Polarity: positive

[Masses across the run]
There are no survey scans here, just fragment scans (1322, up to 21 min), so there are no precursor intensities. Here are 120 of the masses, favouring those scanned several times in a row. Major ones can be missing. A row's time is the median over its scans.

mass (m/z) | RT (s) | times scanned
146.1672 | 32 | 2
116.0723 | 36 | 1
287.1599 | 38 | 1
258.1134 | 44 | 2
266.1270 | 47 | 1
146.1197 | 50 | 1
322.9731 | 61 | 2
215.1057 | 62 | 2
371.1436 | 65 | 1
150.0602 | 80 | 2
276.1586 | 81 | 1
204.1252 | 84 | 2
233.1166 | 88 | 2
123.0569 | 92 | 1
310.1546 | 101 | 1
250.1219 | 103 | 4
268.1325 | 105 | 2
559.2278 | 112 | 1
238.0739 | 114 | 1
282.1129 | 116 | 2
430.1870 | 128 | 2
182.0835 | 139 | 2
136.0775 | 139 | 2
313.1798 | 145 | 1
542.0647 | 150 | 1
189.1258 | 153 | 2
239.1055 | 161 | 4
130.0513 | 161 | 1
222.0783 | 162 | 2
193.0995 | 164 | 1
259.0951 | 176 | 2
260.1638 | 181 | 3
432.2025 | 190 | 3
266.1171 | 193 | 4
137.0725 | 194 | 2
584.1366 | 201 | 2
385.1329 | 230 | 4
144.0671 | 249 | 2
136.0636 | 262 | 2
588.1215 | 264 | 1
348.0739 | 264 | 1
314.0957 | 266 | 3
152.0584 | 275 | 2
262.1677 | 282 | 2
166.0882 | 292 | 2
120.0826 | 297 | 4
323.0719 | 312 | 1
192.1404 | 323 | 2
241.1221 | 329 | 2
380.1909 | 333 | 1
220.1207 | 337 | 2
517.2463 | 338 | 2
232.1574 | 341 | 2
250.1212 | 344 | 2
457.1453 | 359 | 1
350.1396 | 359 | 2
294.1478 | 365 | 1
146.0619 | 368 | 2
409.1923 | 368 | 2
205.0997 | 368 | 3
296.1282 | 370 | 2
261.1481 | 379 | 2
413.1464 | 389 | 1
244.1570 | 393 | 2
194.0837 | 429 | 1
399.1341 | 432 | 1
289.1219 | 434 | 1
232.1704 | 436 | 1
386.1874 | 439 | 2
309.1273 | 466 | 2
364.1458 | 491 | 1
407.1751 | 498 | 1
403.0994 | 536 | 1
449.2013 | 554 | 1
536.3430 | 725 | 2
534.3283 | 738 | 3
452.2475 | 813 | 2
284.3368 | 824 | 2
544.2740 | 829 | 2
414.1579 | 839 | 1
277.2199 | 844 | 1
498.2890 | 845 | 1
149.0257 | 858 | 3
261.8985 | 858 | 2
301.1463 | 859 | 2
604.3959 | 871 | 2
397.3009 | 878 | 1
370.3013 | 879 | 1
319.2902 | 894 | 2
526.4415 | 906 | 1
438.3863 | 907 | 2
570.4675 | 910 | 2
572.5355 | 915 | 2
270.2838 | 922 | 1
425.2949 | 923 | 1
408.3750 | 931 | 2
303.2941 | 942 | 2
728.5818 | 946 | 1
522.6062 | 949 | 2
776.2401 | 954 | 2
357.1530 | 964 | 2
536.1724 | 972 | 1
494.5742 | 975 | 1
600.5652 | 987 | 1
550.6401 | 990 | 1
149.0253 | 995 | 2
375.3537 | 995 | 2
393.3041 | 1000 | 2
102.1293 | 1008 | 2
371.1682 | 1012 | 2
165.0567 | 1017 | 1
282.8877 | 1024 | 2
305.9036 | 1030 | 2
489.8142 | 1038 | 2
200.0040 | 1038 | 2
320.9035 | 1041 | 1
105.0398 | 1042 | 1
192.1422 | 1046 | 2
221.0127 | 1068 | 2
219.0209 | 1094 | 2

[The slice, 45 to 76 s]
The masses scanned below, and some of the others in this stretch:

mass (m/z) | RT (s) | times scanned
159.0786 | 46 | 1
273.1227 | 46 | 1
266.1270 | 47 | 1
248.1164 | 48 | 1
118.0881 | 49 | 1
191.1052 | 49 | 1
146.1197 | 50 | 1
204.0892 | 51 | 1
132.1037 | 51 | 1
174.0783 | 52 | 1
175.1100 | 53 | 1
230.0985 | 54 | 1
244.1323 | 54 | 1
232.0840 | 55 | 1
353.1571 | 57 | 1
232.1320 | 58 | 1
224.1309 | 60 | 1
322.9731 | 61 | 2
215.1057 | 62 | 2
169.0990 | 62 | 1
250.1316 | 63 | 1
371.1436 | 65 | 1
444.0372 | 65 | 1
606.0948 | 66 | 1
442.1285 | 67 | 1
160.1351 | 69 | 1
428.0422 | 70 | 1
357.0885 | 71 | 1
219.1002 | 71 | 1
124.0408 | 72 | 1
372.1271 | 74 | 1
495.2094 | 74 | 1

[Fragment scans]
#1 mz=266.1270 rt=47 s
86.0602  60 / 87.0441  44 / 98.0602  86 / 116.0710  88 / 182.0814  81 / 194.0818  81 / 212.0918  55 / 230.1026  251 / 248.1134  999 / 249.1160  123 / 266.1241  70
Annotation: Fragment formulas: 248.1134 C10H18NO6+, 230.1026 C10H16NO5+. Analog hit: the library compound | O=CC(NCC(O)CO)C(O)C(O)C(O)CO | [M+H]+ | delta +12.0000 | +C. That gives C10H19NO7 ([M+H]+). The scaffold is a hypothesis.

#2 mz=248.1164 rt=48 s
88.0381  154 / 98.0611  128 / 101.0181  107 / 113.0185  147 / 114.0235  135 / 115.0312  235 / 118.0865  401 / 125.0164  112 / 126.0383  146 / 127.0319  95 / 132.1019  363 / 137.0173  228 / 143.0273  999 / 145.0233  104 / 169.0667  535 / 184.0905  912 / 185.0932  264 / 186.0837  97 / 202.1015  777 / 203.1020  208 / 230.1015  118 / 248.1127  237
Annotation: Tentative composition C10H18NO6+. Another ion of the same compound would help confirm this. Much of the strong signal is not assigned to this ion.

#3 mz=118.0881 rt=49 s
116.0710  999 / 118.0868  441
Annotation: Tentative composition C5H12NO2+.

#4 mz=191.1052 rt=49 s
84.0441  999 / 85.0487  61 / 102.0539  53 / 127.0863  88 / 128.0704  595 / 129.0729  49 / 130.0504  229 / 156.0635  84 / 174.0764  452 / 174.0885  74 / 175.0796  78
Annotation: Fragments: 174.0764 C7H12NO4+, 130.0504 C5H8NO3+, 128.0704 C6H10NO2+, 127.0863 C6H11N2O+, 102.0539 C4H8NO2+, 84.0441 C4H6NO+. Likely formula C7H14N2O4 ([M+H]+, ion C7H15N2O4+). Confidence 0.97. Likely class: Carboxylic acids and derivatives.
Ranked candidates for C7H14N2O4 [M+H]+:
41% n5-(2-hydroxyethyl)-l-glutamine, NC(CCC(=O)NCCO)C(=O)O
59% none of these

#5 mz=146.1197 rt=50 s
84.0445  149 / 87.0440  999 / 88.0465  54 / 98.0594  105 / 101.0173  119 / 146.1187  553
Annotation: Assigned product ions: 98.0594 C5H8NO+, 87.0440 C4H7O2+, 84.0445 C4H6NO+. Composition C7H16NO2+; not identified further. Confidence 0.92.

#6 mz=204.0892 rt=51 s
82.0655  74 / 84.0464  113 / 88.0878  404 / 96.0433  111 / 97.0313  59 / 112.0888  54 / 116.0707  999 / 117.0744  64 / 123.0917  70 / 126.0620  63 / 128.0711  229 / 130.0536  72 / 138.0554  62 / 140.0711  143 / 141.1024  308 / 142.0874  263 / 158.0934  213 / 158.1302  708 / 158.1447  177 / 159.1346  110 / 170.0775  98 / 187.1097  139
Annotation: Mass differences fit CH2O2 + H2O to 140.0711. Fragments: 142.0874 C7H12NO2+, 140.0711 C7H10NO2+, 128.0711 C6H10NO2+, 116.0707 C5H10NO2+. Tentative composition C8H14NO5+. Confidence 0.63.

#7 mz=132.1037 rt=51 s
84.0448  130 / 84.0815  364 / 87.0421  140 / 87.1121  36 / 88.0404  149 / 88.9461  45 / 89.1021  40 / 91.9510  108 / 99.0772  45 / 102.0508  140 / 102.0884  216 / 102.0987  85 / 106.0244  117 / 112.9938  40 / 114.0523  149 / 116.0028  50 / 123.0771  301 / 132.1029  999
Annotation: Tentative composition C6H14NO2+.

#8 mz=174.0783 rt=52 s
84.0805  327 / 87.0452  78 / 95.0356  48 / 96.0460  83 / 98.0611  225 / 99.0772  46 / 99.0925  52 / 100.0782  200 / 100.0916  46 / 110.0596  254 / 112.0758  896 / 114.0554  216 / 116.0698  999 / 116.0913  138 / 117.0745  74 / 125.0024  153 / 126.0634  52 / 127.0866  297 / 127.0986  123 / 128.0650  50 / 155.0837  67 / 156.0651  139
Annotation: Appears at about the same time as scan 4, and together they fit one molecule, C7H14N2O4, as [M+H]+ there and [M+H-NH3]+ here. So this ion is probably C7H12NO4+.

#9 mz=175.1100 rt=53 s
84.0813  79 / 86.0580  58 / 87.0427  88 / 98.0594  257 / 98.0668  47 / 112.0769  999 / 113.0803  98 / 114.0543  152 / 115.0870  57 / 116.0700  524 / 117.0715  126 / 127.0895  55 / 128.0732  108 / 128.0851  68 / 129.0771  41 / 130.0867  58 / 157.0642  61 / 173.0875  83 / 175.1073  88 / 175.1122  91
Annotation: Fragments with one fitting formula: 115.0870 C5H11N2O+, 84.0813 C5H10N+. Candidate ion formulas, none certain: C7H15N2O3+, score 0.25.

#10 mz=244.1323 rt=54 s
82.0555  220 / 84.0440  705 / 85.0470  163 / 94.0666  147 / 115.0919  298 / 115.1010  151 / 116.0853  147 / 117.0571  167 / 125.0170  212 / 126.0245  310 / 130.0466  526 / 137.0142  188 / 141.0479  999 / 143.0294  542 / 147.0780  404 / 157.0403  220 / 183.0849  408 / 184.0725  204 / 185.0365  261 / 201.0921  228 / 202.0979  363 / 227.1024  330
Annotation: Mass differences fit NH3 to 227.1024. Fragments with one fitting formula: 94.0666 C6H8N+.

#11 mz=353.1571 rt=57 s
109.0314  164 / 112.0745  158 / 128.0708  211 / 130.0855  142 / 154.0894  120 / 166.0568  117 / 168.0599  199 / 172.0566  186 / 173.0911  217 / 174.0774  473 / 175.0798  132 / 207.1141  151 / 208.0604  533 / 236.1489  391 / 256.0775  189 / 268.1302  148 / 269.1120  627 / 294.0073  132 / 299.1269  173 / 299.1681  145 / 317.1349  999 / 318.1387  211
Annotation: Mass differences fit 2 H2O to 317.1349, C6H12O6 to 173.0911. Candidate ion formulas, none certain: C17H25N2O4S+, score 0.17.

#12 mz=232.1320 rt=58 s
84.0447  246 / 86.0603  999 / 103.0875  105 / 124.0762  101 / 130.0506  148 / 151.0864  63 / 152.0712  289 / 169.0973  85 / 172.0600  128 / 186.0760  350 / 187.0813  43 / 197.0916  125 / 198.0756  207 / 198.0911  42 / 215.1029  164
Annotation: Tentative composition C9H18N3O4+. Another ion of the same compound would help confirm this. Confidence 0.68.

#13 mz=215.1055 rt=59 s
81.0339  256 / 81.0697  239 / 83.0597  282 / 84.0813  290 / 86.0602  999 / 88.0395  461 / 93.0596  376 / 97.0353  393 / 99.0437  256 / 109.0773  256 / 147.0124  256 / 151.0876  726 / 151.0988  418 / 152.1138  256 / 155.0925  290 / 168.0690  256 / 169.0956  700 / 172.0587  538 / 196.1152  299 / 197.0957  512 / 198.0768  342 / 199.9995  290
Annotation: Mass differences fit NH3 to 198.0768, CH2O2 + H2O to 151.0876, C5H7NO3 to 86.0602, C5H8O4 to 83.0597. Fragments: 172.0587 C7H10NO4+, 169.0956 C8H13N2O2+, 151.0876 C8H11N2O+, 86.0602 C4H8NO+. Tentative composition C9H15N2O4+. Confidence 0.81.

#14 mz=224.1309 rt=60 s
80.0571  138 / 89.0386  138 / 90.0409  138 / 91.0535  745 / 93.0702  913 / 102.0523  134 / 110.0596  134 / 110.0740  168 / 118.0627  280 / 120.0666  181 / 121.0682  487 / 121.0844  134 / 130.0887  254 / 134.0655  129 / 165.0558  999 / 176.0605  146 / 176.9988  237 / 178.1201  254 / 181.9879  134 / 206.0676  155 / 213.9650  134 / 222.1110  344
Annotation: Mass differences fit C3H9N to 165.0558. Assigned product ions: 165.0558 C9H9O3+, 93.0702 C7H9+, 91.0535 C7H7+. Tentative composition C12H18NO3+. Confidence 0.80.

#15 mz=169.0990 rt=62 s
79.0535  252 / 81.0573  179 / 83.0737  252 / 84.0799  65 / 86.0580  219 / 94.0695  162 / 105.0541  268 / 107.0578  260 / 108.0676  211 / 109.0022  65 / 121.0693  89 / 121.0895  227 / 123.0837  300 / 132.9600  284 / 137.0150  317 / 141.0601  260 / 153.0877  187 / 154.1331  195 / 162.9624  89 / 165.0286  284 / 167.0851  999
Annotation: Tentative composition C8H13N2O2+. May be an in-source fragment. Much of the strong signal is not assigned to this ion.

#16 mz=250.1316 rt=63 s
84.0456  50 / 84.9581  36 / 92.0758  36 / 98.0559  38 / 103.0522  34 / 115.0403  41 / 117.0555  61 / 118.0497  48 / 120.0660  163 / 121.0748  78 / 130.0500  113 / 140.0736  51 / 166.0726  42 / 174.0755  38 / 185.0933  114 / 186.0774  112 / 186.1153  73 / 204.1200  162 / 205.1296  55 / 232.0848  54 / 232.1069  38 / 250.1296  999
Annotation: Mass differences fit CH2O2 + H2O to 186.1153. Fragments with one fitting formula: 84.0456 C4H6NO+.

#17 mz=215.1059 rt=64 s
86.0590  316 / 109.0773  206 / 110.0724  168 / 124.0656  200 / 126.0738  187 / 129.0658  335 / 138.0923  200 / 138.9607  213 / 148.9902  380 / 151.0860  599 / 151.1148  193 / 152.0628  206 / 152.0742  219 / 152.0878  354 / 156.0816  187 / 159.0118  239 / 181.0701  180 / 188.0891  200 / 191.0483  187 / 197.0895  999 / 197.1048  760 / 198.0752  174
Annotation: Tentative composition C9H15N2O4+. A better scan would help confirm this. Much of the strong signal is not assigned to this ion.

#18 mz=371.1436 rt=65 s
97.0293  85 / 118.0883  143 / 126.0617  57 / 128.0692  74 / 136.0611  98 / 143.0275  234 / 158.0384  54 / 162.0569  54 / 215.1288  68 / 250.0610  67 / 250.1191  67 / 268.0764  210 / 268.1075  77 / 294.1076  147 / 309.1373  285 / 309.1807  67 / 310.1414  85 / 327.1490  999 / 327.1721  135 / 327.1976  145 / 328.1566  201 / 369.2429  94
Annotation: Mass differences fit CO2 to 327.1490. Candidate ion formulas, none certain: C20H20FN2O4+, score 0.10.

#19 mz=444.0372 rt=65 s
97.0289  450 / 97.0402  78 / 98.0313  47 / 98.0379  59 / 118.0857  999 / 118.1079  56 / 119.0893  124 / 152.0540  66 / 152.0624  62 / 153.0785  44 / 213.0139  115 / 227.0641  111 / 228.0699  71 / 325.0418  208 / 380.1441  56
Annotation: Fragments with one fitting formula: 118.0857 C5H12NO2+, 97.0402 C4H5N2O+.

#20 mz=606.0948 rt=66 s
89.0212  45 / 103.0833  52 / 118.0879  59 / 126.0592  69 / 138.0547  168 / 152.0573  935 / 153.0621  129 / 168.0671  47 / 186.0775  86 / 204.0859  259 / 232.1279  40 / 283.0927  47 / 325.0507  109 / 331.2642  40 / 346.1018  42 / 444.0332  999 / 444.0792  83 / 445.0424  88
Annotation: Mass differences fit C6H10O5 to 444.0332. Likely Guanosine diphosphate mannose, Nc1nc2c(ncn2C2OC(COP(=O)(O)OP(=O)(O)OC3OC(CO)C(O)C(O)C3O)C(O)C2O)c(=O)[nH]1 or a close isomer (C16H25N5O16P2, [M+H]+). Confidence 0.74. Likely class: Purine nucleotides.

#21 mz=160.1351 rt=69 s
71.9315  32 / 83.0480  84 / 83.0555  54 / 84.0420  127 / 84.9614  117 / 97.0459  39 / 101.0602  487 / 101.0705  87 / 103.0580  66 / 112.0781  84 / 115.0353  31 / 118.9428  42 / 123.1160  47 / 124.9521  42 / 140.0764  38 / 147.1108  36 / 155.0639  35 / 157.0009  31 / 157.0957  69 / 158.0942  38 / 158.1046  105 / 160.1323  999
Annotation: Mass differences fit C3H9N to 101.0602. Tentative composition C8H18NO2+.

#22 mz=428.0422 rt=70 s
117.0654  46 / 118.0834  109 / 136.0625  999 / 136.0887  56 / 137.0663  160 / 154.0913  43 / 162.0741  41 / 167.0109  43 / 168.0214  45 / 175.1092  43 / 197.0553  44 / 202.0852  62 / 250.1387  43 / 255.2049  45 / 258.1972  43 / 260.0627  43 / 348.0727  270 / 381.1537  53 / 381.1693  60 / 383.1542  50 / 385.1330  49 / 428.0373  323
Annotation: Assigned ions: 348.0727 C10H15N5O7P+, 117.0654 C4H9N2O2+. [M+H]+ of C10H15N5O10P2: Adenosine 5'-diphosphate, Nc1ncnc2c1ncn2C1OC(COP(=O)(O)OP(=O)(O)O)C(O)C1O, or an isomer much like it. Confidence 0.93. Likely class: Purine nucleotides.
Ranked candidates for C10H15N5O10P2 [M+H]+:
43% Adenosine 5'-diphosphate, Nc1ncnc2c1ncn2C1OC(COP(=O)(O)OP(=O)(O)O)C(O)C1O
8% Adenosine 3',5'-diphosphate, Nc1ncnc2c1ncn2C1OC(COP(=O)(O)O)C(OP(=O)(O)O)C1O
4% COP(=O)(OC1OC(n2cnc3c(N)ncnc32)C(O)C1O)OP(=O)(O)O
4% adenosine-2'-5'-diphosphate, Nc1ncnc2c1ncn2C1OC(COP(=O)(O)O)C(O)C1OP(=O)(O)O
4% Nc1ncnc2c1ncn2C1OC(CO)C(OP(=O)(O)OP(=O)(O)O)C1O
37% none of these

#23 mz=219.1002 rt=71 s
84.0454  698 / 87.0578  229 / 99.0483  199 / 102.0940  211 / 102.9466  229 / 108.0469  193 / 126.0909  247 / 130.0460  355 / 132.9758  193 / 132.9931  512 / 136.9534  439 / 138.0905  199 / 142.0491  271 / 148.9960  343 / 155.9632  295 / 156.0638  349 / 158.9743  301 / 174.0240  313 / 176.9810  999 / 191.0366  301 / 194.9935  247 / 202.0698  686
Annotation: Mass differences fit C5H8O4 to 87.0578. Fragments with one fitting formula: 84.0454 C4H6NO+.

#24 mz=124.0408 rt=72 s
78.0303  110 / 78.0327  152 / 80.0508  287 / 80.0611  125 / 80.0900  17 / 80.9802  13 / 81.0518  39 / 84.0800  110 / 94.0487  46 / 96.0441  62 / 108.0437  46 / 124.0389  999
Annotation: Mass differences fit CO to 96.0441, CO2 to 80.0508. Fragment formulas: 80.0508 C5H6N+, 78.0327 C5H4N+. Tentatively nicotinic acid, O=C(O)c1cccnc1 (C6H5NO2, [M+H]+). Confidence 0.61.
Ranked candidates for C6H5NO2 [M+H]+:
61% nicotinic acid, O=C(O)c1cccnc1
13% Isonicotinic acid, O=C(O)c1ccncc1
26% none of these

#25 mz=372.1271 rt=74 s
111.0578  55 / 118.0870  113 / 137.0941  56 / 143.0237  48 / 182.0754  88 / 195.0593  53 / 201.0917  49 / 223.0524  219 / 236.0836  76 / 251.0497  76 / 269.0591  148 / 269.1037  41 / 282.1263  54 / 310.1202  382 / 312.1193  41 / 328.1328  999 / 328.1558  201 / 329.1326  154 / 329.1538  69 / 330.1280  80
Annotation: Mass differences fit CO2 to 328.1328. Fragments with one fitting formula: 118.0870 C5H12NO2+.

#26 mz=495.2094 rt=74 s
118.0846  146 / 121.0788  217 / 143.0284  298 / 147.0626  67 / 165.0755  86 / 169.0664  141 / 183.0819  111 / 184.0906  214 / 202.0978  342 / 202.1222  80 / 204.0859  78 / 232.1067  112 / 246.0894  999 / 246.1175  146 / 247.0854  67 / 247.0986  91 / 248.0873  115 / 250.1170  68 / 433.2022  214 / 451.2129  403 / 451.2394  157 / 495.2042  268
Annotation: Mass differences fit CO2 to 451.2129. Fragments with one fitting formula: 118.0846 C5H12NO2+.

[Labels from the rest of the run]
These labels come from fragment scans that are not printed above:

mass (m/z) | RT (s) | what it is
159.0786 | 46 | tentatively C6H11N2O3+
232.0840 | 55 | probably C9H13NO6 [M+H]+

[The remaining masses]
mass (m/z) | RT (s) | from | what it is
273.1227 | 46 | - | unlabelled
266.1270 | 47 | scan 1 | probably C10H19NO7 [M+H]+
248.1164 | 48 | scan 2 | tentatively C10H18NO6+ (the spectrum may be mixed)
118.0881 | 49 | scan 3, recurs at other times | tentatively C5H12NO2+ (perhaps background, or a peak's tail)
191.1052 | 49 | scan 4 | probably C7H14N2O4 [M+H]+
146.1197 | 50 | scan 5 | C7H16NO2+
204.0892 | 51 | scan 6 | tentatively C8H14NO5+
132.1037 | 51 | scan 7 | tentatively C6H14NO2+
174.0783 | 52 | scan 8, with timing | probably [M+H-NH3]+ of the molecule that gives 191.1052 (C7H14N2O4)
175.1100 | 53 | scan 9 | unlabelled
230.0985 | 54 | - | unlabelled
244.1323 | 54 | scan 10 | unlabelled
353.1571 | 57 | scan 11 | unlabelled
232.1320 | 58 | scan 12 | tentatively C9H18N3O4+
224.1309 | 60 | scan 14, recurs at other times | tentatively C12H18NO3+ (perhaps background, or a peak's tail)
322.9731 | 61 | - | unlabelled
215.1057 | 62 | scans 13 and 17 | tentatively C9H15N2O4+
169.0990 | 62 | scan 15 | tentatively C8H13N2O2+ (the spectrum may be mixed)
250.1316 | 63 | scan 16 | unlabelled
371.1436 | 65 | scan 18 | unlabelled
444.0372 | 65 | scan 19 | unlabelled
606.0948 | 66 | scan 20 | likely Guanosine diphosphate mannose or an isomer, C16H25N5O16P2 [M+H]+
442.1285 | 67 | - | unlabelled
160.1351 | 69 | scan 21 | tentatively C8H18NO2+
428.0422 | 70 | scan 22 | Adenosine 5'-diphosphate or an isomer, C10H15N5O10P2 [M+H]+
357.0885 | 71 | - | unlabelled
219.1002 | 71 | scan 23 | unlabelled
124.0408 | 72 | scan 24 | tentatively nicotinic acid, C6H5NO2 [M+H]+
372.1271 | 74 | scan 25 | unlabelled
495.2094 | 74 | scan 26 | unlabelled

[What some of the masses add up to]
- At 49 s, 2 masses probably come from one molecule, C7H14N2O4: 191.1052 [M+H]+ and 174.0783 [M+H-NH3]+.